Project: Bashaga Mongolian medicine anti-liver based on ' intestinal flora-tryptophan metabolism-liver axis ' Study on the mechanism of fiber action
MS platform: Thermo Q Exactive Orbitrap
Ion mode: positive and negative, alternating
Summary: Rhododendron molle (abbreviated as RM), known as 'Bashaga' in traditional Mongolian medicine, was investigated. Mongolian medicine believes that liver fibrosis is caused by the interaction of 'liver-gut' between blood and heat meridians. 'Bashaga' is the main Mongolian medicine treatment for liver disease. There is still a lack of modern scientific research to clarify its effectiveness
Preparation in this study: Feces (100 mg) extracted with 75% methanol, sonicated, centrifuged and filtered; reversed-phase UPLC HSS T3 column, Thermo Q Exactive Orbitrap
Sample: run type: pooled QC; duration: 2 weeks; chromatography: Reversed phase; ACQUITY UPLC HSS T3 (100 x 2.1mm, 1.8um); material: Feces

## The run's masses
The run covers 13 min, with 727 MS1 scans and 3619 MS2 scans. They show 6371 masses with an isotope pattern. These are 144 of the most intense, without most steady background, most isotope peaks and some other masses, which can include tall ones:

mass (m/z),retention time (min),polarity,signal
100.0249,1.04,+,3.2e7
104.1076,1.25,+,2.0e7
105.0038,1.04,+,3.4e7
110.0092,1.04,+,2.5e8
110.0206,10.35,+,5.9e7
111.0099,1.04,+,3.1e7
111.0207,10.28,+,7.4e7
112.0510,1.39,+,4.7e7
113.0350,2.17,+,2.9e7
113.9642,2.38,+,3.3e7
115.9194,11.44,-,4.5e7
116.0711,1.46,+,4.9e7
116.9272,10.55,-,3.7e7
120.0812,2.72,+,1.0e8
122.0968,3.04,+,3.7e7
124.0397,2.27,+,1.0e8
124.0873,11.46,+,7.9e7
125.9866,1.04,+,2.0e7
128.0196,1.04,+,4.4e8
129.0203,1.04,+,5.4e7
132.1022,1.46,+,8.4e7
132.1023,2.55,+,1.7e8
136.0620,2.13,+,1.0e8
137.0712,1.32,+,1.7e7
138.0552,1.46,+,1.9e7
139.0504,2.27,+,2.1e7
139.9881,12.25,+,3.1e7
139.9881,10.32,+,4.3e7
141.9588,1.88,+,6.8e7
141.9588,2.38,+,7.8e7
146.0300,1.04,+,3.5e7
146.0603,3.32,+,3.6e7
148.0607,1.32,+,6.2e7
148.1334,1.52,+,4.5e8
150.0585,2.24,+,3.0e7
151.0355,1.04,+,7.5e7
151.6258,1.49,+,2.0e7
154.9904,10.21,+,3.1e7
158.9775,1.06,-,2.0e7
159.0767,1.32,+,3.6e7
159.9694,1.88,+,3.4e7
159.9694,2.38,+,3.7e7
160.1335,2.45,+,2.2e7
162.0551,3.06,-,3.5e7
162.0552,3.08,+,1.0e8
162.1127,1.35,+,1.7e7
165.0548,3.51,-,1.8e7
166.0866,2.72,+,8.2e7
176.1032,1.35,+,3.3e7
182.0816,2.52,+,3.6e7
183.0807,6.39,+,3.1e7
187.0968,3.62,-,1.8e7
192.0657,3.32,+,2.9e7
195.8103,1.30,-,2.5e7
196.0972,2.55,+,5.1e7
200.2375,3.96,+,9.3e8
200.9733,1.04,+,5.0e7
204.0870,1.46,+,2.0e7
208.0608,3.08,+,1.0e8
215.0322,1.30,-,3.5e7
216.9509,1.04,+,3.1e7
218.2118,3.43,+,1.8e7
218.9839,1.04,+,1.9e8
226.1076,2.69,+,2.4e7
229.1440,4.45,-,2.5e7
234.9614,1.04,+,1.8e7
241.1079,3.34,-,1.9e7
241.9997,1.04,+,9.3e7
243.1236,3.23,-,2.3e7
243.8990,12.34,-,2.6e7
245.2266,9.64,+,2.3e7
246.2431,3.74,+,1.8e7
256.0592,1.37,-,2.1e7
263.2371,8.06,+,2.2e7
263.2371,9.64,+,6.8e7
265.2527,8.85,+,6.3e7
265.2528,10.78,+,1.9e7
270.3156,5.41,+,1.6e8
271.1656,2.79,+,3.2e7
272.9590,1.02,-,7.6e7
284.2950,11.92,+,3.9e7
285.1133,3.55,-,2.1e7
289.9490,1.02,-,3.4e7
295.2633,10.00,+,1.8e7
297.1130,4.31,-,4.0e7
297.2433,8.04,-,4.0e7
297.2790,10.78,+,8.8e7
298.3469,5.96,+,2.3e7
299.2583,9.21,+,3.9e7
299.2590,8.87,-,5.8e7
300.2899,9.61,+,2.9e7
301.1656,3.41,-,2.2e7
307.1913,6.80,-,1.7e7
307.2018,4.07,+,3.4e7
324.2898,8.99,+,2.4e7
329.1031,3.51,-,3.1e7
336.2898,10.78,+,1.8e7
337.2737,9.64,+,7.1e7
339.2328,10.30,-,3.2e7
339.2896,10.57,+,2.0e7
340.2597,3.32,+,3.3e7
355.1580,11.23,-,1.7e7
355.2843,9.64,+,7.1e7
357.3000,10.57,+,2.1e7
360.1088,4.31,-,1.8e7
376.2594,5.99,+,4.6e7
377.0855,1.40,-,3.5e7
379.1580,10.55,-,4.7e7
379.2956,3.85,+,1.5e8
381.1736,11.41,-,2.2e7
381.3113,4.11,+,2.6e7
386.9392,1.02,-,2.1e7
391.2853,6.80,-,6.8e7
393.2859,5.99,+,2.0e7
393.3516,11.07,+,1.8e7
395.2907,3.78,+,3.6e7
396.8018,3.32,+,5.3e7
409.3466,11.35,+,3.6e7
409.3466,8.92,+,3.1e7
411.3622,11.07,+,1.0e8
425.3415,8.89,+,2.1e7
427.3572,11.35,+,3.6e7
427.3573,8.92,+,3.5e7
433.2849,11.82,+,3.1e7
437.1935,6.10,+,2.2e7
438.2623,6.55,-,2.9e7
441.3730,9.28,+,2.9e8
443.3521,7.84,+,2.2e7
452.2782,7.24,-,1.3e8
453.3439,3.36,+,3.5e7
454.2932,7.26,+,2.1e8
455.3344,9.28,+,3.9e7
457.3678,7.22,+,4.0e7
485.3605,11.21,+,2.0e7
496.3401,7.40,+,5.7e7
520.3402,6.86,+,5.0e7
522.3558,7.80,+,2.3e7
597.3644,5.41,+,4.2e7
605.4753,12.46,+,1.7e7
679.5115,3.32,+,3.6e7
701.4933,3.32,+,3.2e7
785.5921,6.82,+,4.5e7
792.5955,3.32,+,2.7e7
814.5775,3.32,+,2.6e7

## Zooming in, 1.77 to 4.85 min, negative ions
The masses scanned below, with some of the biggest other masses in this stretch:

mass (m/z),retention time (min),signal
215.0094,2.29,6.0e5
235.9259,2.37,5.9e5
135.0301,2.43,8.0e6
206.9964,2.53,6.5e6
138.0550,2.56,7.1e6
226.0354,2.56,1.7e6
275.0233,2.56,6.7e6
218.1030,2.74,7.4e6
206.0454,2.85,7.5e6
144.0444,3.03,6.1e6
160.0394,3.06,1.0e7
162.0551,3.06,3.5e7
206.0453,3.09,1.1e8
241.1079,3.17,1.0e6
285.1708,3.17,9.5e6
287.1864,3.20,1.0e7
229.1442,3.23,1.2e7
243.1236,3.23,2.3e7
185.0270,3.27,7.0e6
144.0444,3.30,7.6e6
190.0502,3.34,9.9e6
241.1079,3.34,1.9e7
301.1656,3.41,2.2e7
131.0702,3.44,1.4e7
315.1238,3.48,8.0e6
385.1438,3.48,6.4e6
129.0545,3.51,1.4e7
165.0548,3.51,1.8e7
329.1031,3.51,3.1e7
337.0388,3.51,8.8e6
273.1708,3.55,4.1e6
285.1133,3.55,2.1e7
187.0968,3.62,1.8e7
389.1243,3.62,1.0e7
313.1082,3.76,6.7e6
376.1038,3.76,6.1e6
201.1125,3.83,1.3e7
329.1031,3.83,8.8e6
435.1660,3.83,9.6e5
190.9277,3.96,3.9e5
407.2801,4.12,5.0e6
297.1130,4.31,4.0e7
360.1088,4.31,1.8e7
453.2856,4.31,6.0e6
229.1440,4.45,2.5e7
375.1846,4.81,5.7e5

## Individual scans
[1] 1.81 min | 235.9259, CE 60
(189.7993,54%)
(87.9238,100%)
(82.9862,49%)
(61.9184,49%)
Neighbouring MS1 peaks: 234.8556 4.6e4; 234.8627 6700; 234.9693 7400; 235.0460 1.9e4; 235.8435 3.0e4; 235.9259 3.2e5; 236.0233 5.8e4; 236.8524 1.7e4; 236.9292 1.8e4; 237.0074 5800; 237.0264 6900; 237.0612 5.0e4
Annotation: Likely inorganic or metal-containing ion.

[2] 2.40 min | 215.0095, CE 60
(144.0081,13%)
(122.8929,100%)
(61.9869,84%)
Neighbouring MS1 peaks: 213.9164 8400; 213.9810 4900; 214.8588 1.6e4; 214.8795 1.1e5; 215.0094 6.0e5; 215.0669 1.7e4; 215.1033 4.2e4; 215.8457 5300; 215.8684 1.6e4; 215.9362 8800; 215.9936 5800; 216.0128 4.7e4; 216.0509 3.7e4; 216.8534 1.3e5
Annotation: Likely inorganic or metal-containing ion.

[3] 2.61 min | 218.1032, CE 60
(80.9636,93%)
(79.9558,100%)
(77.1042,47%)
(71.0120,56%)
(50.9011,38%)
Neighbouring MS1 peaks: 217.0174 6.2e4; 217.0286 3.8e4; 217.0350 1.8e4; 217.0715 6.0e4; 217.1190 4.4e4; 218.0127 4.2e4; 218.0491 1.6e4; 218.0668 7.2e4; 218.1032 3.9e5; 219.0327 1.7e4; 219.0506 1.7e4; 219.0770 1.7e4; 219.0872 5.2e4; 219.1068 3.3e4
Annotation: Best ion formula, uncertain: C9H16NO5-. This scan alone may not settle the call. Much of the strong signal is not assigned to this ion.

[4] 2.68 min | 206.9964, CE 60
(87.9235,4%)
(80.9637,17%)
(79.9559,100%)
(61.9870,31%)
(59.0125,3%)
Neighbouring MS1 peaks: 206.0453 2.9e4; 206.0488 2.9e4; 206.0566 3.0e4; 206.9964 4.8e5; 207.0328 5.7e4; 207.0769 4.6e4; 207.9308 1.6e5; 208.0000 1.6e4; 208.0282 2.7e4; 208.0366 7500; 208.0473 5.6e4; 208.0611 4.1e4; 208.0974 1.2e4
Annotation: Best ion formula, uncertain: C6H7O6S-.

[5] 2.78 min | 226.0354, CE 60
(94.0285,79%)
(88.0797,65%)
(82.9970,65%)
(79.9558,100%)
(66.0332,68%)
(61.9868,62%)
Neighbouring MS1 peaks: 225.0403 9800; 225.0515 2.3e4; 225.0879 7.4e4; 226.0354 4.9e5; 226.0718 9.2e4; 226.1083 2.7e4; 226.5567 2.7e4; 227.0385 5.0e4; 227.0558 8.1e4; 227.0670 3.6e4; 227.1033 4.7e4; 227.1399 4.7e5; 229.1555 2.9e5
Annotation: Likely inorganic or metal-containing ion. This scan alone may not settle the call.

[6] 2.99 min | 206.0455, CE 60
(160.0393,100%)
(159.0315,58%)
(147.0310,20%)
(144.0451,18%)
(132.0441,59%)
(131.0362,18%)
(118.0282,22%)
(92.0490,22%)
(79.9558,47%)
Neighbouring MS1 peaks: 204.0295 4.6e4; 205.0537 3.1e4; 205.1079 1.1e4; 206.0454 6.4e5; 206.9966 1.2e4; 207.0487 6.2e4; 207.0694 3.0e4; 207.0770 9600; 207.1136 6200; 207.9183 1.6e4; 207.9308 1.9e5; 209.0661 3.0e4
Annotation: Best ion formula, uncertain: C10H8NO4-.

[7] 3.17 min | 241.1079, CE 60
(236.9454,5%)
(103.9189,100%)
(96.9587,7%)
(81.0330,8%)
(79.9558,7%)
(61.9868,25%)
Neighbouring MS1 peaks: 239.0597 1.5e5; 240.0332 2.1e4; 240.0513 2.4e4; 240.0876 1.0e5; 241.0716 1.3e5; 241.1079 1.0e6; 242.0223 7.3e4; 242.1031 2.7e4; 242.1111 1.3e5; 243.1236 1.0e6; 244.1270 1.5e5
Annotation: Likely inorganic or metal-containing ion.

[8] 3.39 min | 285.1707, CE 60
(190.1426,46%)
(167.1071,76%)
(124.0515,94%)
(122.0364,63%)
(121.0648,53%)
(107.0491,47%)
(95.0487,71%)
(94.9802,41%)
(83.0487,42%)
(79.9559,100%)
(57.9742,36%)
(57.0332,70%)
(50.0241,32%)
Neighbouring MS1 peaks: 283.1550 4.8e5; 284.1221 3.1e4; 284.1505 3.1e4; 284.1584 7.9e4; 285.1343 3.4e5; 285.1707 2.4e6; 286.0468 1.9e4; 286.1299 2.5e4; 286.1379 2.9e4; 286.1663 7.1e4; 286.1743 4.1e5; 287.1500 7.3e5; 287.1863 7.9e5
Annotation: Best ion formula, uncertain: C15H25O5-.

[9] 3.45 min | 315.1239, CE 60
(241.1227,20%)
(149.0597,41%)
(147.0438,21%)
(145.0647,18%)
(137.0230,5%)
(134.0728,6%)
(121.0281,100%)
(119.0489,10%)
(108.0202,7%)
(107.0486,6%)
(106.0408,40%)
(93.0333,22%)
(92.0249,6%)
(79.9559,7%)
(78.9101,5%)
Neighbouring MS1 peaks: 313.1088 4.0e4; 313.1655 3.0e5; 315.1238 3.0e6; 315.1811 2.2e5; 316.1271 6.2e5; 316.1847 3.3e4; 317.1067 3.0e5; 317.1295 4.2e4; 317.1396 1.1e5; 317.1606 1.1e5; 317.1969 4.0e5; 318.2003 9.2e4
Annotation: Best ion formula, uncertain: C18H19O5-.

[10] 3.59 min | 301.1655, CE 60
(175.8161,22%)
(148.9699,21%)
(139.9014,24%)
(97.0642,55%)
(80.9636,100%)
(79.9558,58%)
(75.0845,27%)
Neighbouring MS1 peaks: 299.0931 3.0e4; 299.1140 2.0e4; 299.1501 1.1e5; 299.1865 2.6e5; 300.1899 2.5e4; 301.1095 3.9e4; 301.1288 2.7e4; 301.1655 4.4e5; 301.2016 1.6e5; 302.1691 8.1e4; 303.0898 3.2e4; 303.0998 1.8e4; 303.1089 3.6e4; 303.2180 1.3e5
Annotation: The ion is C15H25O6-. This scan alone may not settle the call. Much of the strong signal is not assigned to this ion.

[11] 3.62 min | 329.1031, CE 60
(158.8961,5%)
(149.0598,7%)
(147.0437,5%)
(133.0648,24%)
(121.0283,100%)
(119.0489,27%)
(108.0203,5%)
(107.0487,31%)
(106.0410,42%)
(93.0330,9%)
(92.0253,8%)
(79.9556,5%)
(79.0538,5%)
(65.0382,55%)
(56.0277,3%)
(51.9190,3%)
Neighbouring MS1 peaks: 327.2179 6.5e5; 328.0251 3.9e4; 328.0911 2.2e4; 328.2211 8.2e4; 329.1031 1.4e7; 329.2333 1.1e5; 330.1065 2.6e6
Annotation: Best ion formula, uncertain: C18H17O6-.

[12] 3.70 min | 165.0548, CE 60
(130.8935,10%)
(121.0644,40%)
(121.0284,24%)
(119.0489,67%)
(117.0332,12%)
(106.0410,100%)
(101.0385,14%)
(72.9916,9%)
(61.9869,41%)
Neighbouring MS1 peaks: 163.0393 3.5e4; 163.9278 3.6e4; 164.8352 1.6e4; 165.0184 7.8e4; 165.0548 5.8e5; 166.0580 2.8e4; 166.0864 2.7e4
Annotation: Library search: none. No formula scored well. Losses from the precursor: CO2 to 121.0644, CH2O2 to 119.0489, CH2O2 + H2O to 101.0385.

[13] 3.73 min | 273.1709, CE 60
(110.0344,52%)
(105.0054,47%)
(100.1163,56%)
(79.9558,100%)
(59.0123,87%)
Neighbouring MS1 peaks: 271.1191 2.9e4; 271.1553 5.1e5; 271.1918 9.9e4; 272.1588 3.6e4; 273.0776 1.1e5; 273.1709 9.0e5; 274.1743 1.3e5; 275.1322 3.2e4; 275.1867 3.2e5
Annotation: Best ion formula, uncertain: C14H25O5-. Much of the strong signal is not assigned to this ion.

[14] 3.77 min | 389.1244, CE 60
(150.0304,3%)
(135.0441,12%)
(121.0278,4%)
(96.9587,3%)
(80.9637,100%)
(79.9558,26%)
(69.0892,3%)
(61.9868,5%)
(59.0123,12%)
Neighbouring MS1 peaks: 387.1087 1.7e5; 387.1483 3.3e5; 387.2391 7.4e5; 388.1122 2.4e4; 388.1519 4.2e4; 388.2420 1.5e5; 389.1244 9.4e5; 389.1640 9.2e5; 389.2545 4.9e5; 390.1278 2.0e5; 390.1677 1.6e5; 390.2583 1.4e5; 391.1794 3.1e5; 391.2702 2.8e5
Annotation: Best ion formula, uncertain: C20H21O8-. Another ion of the same compound would help confirm this. Much of the strong signal is not assigned to this ion. The spectrum may be mixed.

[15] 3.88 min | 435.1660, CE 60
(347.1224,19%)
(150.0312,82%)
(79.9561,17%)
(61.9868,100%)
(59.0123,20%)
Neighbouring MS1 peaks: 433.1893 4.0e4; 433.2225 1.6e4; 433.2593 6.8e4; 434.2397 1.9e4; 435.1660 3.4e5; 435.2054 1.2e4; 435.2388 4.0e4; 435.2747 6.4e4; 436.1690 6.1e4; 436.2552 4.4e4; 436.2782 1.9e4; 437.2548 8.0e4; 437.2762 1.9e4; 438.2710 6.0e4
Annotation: Best ion formula, uncertain: C22H27O9-. Another ion of the same compound would help confirm this. Much of the strong signal is not assigned to this ion.

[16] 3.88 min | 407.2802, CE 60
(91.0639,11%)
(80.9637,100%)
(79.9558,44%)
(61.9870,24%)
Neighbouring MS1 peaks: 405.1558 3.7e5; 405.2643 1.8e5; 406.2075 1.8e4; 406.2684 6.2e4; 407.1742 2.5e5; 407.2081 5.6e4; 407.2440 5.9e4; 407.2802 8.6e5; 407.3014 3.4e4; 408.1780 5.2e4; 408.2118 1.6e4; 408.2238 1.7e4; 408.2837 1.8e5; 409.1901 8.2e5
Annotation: Best ion formula, uncertain: C24H39O5-. This scan alone may not settle the call. Much of the strong signal is not assigned to this ion.

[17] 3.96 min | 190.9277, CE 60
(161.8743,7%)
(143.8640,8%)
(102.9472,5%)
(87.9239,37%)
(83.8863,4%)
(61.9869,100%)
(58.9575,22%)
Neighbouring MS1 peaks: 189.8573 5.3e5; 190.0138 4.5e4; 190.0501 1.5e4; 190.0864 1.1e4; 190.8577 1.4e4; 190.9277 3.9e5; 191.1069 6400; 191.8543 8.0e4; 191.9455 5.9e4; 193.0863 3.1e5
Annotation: Likely inorganic or metal-containing ion.

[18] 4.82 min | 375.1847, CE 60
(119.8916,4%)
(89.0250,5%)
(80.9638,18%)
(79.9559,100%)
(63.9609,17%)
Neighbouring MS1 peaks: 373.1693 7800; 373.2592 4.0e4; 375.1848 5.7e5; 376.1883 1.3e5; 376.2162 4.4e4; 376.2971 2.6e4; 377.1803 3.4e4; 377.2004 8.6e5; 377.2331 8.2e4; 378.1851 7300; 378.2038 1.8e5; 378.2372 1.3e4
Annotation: Best ion formula, uncertain: C18H31O6S-. This scan alone may not settle the call.

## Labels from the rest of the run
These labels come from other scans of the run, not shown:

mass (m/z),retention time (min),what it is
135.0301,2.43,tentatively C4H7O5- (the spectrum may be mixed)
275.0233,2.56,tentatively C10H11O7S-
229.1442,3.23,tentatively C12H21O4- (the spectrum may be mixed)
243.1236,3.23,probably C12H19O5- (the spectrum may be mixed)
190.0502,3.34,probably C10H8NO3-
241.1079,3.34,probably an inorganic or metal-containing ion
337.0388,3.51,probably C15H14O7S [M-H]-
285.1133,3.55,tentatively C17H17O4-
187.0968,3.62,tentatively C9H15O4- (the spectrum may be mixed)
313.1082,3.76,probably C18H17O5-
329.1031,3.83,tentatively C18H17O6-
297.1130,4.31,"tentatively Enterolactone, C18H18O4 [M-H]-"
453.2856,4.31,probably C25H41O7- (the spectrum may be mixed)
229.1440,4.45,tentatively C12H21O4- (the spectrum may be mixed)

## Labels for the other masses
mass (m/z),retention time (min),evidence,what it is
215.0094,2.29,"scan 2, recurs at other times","probably an inorganic or metal-containing ion (perhaps background, or a peak's tail)"
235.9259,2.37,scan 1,probably an inorganic or metal-containing ion
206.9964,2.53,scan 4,tentatively C6H7O6S-
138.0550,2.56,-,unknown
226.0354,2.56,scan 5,probably an inorganic or metal-containing ion
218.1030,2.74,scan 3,tentatively C9H16NO5- (the spectrum may be mixed)
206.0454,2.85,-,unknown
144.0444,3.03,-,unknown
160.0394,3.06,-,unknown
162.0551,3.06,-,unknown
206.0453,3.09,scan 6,tentatively C10H8NO4-
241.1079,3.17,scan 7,probably an inorganic or metal-containing ion
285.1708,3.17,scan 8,tentatively C15H25O5-
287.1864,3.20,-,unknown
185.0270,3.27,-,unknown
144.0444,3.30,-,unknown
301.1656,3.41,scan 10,probably C15H25O6- (the spectrum may be mixed)
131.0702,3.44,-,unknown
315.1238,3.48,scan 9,tentatively C18H19O5-
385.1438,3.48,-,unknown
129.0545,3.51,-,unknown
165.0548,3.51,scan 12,unknown
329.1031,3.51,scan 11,tentatively C18H17O6-
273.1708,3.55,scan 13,tentatively C14H25O5- (the spectrum may be mixed)
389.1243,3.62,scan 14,tentatively C20H21O8- (the spectrum may be mixed)
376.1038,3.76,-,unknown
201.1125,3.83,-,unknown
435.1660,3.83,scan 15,tentatively C22H27O9- (the spectrum may be mixed)
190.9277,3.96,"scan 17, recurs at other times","probably an inorganic or metal-containing ion (perhaps background, or a peak's tail)"
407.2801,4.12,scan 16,tentatively C24H39O5- (the spectrum may be mixed)
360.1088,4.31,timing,probably [M+NO3]- of the molecule that gives 297.1130 (tentatively Enterolactone)
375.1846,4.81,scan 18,tentatively C18H31O6S-

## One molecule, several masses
- At 4.31 min, 2 masses probably come from one molecule, tentatively Enterolactone (C18H18O4): 297.1130 [M-H]- and 360.1088 [M+NO3]-.